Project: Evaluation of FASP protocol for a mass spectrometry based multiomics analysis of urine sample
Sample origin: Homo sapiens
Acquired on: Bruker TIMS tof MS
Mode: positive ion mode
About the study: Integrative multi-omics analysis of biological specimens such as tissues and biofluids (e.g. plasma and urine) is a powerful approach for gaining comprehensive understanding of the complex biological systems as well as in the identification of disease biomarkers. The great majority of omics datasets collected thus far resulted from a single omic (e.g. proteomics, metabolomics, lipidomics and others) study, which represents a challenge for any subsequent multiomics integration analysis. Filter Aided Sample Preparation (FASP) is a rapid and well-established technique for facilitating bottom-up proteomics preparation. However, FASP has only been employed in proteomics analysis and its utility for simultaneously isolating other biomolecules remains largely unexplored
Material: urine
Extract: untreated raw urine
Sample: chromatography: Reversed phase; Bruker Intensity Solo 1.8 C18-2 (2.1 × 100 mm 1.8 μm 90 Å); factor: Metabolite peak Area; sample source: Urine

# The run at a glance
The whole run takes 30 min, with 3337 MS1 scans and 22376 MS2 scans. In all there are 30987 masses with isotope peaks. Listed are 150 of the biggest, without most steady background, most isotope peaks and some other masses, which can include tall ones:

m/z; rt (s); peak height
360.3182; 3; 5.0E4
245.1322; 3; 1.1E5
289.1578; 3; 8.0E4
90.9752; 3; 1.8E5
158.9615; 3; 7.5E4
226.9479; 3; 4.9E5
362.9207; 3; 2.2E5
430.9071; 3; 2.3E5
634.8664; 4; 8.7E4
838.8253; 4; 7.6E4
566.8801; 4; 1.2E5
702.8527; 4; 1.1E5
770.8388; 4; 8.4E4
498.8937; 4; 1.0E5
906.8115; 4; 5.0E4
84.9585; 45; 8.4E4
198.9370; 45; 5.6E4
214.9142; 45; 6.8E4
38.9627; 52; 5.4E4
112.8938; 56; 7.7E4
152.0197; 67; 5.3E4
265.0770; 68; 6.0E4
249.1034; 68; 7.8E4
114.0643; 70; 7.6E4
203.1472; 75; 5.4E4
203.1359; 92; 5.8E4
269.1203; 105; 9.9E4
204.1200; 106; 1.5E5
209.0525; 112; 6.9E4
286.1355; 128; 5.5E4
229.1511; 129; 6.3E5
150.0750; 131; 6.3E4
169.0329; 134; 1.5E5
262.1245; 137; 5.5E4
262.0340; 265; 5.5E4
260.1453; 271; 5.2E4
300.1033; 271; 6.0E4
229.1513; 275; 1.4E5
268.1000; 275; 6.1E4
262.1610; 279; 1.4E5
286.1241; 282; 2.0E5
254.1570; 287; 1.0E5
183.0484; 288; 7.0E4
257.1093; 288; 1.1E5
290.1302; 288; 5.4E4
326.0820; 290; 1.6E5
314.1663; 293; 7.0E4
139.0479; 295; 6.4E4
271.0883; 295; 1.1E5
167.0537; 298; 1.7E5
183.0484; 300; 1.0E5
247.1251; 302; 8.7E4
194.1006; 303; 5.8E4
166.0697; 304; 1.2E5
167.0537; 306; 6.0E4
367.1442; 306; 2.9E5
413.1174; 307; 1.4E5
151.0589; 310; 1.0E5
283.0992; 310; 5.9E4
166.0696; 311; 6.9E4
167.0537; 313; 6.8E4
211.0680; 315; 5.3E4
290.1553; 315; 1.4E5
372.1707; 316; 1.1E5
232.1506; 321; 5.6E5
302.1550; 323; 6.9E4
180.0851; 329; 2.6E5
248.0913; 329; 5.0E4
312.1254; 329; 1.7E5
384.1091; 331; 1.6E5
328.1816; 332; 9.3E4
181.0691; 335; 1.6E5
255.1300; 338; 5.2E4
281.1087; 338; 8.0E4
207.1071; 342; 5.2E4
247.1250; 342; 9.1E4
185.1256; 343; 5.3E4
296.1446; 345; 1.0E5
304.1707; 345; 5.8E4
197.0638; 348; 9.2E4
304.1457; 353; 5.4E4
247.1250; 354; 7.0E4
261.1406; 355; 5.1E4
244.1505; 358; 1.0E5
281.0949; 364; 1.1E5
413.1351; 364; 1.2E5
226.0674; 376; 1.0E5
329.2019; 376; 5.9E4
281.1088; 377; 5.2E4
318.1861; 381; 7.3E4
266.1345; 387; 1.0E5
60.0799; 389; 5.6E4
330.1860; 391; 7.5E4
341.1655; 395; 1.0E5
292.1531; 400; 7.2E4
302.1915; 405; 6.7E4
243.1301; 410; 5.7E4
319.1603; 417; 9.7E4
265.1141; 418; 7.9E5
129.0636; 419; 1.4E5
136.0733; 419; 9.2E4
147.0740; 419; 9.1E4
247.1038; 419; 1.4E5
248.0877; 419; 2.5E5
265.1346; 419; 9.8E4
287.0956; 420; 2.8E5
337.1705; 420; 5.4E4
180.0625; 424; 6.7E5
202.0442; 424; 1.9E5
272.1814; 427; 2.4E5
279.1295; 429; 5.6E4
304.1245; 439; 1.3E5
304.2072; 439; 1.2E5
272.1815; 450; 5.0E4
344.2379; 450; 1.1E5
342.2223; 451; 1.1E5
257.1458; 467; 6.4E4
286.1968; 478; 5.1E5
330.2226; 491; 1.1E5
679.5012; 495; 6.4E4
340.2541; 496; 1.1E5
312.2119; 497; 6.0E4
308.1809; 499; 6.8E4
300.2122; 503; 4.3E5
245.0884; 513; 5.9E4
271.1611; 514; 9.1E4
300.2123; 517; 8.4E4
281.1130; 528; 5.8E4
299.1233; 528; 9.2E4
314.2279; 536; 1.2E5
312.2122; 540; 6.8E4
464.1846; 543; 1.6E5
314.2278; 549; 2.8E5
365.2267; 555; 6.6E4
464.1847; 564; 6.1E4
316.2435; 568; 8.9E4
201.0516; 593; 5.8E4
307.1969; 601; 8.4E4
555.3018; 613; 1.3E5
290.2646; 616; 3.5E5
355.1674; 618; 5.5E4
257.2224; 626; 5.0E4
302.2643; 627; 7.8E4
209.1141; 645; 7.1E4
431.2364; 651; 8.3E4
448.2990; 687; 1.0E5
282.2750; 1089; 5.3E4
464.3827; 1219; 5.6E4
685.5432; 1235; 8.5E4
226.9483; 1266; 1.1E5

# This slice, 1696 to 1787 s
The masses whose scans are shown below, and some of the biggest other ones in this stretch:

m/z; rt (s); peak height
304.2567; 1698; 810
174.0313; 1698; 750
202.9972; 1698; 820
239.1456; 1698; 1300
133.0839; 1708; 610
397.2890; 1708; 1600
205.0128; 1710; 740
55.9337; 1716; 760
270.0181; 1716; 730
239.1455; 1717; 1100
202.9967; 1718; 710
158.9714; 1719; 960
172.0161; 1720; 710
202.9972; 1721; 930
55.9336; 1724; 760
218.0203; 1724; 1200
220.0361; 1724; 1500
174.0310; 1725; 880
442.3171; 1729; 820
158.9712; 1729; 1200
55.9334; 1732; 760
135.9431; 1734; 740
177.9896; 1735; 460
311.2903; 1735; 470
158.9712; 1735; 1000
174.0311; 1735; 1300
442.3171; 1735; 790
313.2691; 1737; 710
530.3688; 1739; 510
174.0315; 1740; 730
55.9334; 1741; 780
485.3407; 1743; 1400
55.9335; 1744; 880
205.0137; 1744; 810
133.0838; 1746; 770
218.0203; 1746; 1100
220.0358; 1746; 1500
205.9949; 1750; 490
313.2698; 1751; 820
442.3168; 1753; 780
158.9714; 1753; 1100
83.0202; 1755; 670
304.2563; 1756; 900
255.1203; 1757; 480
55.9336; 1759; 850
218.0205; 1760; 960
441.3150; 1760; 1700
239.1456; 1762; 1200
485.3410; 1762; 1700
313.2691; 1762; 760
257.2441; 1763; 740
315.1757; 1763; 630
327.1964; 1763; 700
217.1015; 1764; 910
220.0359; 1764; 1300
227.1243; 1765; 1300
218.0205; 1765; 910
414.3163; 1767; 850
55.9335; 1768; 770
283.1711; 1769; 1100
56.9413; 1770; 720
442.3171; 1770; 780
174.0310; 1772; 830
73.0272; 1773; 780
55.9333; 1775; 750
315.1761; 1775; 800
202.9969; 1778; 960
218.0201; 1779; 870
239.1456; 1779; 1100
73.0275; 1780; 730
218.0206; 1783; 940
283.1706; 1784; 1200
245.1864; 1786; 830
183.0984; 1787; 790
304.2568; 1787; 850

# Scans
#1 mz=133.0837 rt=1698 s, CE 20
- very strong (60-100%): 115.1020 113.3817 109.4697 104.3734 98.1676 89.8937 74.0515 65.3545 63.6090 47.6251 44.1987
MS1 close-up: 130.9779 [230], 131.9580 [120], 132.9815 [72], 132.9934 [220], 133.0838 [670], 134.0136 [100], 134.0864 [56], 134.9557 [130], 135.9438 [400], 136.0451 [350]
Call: Best ion formula, uncertain: C6H13O3+. This scan alone may not settle the call. Some main peaks are unassigned, so the spectrum may be mixed.

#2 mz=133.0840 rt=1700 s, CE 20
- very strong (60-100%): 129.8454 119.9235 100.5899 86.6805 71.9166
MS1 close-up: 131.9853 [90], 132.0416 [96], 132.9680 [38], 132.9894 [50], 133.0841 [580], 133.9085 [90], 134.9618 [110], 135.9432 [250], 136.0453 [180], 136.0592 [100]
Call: Best ion formula, uncertain: C6H13O3+. This scan alone may not settle the call. Some main peaks are unassigned, so the spectrum may be mixed.

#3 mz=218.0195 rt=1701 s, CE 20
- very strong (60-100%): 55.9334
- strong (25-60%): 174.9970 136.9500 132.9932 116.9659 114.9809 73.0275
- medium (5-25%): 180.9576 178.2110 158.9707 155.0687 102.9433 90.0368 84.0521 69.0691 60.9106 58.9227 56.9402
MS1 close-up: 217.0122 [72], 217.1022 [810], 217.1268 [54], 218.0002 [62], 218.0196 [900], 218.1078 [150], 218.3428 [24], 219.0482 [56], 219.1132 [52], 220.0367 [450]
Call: Reads as inorganic or metal-containing ion. This scan alone may not settle the call. (p = 0.78)

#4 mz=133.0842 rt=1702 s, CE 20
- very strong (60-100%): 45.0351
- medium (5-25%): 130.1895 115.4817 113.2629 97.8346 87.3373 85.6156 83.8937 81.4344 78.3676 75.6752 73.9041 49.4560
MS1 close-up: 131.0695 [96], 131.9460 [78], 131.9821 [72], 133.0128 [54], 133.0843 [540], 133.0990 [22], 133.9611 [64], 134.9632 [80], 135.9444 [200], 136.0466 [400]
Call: Best ion formula, uncertain: C6H13O3+. Some main peaks are unassigned, so the spectrum may be mixed.

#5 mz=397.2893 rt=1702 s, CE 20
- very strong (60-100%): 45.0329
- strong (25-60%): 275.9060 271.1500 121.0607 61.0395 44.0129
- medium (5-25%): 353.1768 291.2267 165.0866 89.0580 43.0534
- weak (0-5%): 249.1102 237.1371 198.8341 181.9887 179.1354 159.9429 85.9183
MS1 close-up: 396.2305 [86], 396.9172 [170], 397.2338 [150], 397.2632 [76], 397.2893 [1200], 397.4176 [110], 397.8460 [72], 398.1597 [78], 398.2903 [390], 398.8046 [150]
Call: By mass alone: 89.0580 C4H9O2+, 45.0329 C2H5O+, 43.0534 C3H7+.

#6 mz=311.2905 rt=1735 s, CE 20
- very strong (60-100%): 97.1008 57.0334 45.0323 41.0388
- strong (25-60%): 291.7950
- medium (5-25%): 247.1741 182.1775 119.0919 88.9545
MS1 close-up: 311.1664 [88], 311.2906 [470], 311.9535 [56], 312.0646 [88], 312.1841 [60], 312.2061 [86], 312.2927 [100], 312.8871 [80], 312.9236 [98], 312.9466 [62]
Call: By mass alone: 97.1008 C7H13+, 57.0334 C3H5O+, 45.0323 C2H5O+, 41.0388 C3H5+. Candidate ion formulas, none certain: C20H39O2+ 0.26.

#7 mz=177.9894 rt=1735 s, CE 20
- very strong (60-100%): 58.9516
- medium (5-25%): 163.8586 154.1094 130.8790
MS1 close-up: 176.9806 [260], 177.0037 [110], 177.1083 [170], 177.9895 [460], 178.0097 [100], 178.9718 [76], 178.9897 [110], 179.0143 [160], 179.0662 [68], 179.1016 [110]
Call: Reads as inorganic or metal-containing ion. (p = 0.65)

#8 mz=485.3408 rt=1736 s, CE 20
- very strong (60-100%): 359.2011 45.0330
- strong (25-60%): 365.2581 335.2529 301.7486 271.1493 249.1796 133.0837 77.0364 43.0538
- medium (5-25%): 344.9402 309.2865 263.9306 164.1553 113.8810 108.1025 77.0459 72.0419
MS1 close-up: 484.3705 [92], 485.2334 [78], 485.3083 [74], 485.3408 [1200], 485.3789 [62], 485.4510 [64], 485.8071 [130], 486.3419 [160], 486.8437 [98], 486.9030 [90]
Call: By mass alone: 45.0330 C2H5O+, 43.0538 C3H7+.

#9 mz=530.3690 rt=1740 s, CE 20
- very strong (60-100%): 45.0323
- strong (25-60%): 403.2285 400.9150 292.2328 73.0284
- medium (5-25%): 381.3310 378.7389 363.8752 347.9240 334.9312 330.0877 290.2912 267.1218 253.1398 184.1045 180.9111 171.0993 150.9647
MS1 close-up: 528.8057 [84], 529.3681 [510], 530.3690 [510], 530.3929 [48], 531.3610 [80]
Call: By mass alone: 73.0284 C3H5O2+, 45.0323 C2H5O+.

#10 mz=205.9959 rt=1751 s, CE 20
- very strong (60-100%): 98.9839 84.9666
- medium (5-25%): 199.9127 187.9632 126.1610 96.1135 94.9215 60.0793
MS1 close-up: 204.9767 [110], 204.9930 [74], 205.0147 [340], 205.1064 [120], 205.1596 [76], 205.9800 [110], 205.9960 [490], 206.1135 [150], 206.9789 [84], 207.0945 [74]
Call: Reads as inorganic or metal-containing ion. (p = 0.65)

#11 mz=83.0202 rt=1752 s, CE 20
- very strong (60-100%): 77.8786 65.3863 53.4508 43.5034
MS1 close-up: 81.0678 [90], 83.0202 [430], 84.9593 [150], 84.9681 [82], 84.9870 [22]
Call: Best ion formula, uncertain: CH4N2NaO+. This ion alone may not settle the call. Some main peaks are unassigned, so the spectrum may be mixed.

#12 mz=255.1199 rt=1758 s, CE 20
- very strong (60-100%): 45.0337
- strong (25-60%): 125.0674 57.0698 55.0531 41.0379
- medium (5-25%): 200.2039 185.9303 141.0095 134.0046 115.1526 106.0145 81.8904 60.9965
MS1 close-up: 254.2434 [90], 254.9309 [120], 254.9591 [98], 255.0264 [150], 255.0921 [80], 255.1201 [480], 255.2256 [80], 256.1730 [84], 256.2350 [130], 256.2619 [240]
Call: By mass alone: 57.0698 C4H9+, 55.0531 C4H7+, 45.0337 C2H5O+, 41.0379 C3H5+. The spectrum may be mixed.

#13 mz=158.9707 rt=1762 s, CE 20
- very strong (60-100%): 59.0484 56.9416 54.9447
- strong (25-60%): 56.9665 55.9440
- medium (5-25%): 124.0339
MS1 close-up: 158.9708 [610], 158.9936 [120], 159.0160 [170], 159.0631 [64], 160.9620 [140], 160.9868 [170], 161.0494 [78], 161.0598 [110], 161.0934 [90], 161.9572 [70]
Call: Reads as inorganic or metal-containing ion. This scan alone may not settle the call. (p = 0.78)

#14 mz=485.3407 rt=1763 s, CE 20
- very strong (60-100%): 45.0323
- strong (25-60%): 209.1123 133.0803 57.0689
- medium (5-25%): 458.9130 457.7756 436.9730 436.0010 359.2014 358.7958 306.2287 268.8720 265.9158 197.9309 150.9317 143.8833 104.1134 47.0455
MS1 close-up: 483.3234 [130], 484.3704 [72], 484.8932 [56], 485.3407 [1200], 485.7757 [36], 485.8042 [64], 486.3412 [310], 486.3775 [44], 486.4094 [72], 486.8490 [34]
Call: By mass alone: 57.0689 C4H9+, 45.0323 C2H5O+.

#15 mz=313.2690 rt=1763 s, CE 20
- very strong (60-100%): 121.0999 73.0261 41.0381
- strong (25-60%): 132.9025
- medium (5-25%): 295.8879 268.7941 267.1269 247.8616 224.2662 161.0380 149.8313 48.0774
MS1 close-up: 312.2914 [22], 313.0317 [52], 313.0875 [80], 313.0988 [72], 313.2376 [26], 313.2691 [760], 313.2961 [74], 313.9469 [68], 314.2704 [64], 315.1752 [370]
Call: By mass alone: 41.0381 C3H5+.

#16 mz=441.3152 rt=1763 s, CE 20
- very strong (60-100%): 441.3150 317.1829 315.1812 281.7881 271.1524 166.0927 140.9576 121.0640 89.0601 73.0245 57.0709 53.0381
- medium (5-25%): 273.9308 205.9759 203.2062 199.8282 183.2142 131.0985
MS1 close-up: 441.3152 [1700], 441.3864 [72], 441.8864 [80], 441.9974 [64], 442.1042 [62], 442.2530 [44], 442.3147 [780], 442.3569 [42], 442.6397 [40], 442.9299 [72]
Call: By mass alone: 89.0601 C4H9O2+, 57.0709 C4H9+.

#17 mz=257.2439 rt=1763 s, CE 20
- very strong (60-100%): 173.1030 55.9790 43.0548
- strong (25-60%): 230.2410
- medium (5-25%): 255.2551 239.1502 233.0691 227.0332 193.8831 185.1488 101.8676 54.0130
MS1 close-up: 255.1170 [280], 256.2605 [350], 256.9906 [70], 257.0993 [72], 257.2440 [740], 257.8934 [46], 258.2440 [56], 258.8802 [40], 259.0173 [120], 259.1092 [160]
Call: Composition C16H33O2+; not identified further. This scan alone may not settle the call. Some main peaks are unassigned, so the spectrum may be mixed.

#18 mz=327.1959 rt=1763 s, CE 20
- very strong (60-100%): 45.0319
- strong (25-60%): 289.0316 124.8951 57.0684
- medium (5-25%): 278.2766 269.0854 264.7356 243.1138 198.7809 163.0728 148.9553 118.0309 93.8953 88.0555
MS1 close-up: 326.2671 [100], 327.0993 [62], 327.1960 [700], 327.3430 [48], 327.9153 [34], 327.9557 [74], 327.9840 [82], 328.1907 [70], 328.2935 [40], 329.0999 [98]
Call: By mass alone: 57.0684 C4H9+, 45.0319 C2H5O+.

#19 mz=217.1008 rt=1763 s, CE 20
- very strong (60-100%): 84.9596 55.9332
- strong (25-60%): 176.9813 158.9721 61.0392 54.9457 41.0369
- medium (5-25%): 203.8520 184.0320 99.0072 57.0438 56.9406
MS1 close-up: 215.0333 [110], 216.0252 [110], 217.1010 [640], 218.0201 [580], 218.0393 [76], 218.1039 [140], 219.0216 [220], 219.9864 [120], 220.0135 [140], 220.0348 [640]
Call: Reads as inorganic or metal-containing ion. This scan alone may not settle the call. (p = 0.78)

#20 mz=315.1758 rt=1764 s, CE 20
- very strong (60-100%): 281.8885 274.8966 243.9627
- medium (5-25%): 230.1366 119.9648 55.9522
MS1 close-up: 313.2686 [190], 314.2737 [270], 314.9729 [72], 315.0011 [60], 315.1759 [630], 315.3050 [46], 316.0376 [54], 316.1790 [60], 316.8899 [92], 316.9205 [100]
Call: Best ion formula, uncertain: C14H28NaO6+. Some main peaks are unassigned, so the spectrum may be mixed.

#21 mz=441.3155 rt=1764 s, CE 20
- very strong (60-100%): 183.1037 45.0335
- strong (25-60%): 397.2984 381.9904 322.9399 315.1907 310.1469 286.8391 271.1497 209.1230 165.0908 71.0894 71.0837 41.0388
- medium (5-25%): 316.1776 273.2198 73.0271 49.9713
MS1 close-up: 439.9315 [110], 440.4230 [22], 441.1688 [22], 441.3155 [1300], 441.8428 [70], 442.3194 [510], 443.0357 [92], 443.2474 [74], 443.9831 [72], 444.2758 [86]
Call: By mass alone: 73.0271 C3H5O2+, 71.0837 C5H11+, 45.0335 C2H5O+, 41.0388 C3H5+.

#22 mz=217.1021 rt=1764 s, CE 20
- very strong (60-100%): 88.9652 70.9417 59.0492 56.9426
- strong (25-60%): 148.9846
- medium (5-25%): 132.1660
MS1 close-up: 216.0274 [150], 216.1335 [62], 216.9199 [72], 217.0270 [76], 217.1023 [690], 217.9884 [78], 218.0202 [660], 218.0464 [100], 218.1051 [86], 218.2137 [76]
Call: Reads as inorganic or metal-containing ion. This scan alone may not settle the call. (p = 0.78)

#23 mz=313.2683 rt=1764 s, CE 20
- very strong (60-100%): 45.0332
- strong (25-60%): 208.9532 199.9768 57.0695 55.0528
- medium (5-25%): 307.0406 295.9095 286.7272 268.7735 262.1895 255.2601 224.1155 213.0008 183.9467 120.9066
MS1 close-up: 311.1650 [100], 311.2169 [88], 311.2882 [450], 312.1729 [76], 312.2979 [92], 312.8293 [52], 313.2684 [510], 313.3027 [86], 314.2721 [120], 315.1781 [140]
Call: By mass alone: 57.0695 C4H9+, 55.0528 C4H7+, 45.0332 C2H5O+.

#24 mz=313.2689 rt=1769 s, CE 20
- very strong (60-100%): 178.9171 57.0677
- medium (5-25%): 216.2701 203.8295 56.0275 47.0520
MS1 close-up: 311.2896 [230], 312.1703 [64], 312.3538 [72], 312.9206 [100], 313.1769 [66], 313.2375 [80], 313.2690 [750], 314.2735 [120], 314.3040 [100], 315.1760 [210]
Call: Best ion formula, uncertain: C19H37O3+. This scan alone may not settle the call. Some main peaks are unassigned, so the spectrum may be mixed.

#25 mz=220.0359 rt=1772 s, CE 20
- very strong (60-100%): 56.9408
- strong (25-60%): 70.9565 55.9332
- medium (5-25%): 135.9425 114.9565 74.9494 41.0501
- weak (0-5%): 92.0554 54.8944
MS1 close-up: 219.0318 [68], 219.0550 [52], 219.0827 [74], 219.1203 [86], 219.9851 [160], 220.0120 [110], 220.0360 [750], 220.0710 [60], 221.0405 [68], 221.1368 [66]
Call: Reads as inorganic or metal-containing ion. (p = 0.80)

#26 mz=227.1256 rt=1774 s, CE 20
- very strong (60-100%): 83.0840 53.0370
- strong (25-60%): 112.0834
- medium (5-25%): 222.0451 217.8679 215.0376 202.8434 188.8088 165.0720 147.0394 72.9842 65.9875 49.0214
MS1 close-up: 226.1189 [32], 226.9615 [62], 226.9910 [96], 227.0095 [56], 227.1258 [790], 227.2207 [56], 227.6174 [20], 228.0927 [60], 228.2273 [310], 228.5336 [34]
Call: Best ion formula, uncertain: C12H19O4+. This scan alone may not settle the call. Some main peaks are unassigned, so the spectrum may be mixed.

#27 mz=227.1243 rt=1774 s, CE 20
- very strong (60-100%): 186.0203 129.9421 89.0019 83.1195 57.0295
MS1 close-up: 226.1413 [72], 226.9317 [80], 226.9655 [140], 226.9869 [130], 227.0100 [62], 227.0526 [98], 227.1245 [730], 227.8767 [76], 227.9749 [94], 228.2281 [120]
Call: Best ion formula, uncertain: C12H19O4+. This scan alone may not settle the call. Some main peaks are unassigned, so the spectrum may be mixed.

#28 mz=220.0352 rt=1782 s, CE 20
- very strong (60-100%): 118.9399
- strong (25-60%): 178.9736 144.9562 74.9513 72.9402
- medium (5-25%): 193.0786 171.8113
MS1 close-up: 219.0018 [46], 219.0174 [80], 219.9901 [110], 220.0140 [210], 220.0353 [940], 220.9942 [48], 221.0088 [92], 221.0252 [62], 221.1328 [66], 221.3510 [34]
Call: Reads as inorganic or metal-containing ion. (p = 0.80)

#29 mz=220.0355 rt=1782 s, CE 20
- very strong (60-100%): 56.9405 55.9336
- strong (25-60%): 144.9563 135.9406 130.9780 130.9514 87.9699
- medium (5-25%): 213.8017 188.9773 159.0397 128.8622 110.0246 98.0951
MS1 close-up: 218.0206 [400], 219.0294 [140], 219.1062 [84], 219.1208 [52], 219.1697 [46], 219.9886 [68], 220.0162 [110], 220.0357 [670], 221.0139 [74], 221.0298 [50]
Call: Reads as inorganic or metal-containing ion. (p = 0.65)

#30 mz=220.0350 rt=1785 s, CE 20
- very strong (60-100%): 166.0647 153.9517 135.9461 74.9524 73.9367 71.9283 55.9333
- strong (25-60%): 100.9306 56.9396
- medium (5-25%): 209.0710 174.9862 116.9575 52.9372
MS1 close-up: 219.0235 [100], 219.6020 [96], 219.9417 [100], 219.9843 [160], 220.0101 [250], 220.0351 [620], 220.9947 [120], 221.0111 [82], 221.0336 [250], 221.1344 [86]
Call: Reads as inorganic or metal-containing ion. (p = 0.65) The spectrum may be mixed.

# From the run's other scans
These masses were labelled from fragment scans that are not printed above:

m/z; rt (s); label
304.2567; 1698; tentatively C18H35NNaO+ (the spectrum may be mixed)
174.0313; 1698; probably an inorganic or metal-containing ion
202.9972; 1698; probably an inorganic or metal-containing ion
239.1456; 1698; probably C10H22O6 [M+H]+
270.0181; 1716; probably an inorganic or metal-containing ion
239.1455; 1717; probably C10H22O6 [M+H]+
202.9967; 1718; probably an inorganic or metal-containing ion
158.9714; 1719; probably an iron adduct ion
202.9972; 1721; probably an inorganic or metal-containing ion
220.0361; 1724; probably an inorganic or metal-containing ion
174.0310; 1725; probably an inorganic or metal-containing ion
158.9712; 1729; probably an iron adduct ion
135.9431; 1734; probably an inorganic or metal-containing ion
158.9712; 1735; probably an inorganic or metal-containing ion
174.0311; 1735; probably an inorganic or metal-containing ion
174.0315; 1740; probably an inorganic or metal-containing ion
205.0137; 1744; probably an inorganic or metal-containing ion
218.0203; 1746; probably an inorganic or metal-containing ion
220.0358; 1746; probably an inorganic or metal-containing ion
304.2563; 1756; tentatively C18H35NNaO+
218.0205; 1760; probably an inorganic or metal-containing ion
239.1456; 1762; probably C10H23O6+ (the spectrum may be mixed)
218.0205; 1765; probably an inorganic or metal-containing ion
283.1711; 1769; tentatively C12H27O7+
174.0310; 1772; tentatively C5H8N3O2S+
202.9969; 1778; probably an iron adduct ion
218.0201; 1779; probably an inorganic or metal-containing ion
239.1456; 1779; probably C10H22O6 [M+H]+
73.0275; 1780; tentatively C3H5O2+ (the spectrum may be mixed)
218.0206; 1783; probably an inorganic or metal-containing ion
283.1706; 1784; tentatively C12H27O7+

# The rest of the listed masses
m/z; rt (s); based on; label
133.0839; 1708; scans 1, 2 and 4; tentatively C6H13O3+ (the spectrum may be mixed)
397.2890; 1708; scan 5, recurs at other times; unknown (perhaps background, or a peak's tail)
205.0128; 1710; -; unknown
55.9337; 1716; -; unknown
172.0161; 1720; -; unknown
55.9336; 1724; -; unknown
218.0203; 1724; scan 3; probably an inorganic or metal-containing ion
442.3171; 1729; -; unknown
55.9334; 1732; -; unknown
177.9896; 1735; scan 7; probably an inorganic or metal-containing ion
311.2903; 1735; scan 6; unknown
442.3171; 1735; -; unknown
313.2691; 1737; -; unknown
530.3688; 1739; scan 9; unknown
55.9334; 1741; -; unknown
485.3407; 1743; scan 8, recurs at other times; unknown (perhaps background, or a peak's tail)
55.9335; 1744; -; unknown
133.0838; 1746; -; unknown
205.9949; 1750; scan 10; probably an inorganic or metal-containing ion
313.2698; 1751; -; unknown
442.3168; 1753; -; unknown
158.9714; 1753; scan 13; probably an inorganic or metal-containing ion
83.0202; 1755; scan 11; tentatively CH4N2NaO+ (the spectrum may be mixed)
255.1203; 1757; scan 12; unknown
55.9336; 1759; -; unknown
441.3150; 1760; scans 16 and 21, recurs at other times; unknown (perhaps background, or a peak's tail)
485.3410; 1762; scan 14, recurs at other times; unknown (perhaps background, or a peak's tail)
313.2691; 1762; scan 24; tentatively C19H37O3+ (the spectrum may be mixed)
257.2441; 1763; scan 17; probably C16H33O2+ (the spectrum may be mixed)
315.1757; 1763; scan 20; tentatively C14H28NaO6+ (the spectrum may be mixed)
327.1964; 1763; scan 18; unknown
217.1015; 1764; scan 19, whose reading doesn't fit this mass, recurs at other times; unknown (perhaps background, or a peak's tail)
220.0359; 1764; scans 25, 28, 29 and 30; probably an inorganic or metal-containing ion
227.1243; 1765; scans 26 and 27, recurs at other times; tentatively C12H19O4+ (the spectrum may be mixed) (perhaps background, or a peak's tail)
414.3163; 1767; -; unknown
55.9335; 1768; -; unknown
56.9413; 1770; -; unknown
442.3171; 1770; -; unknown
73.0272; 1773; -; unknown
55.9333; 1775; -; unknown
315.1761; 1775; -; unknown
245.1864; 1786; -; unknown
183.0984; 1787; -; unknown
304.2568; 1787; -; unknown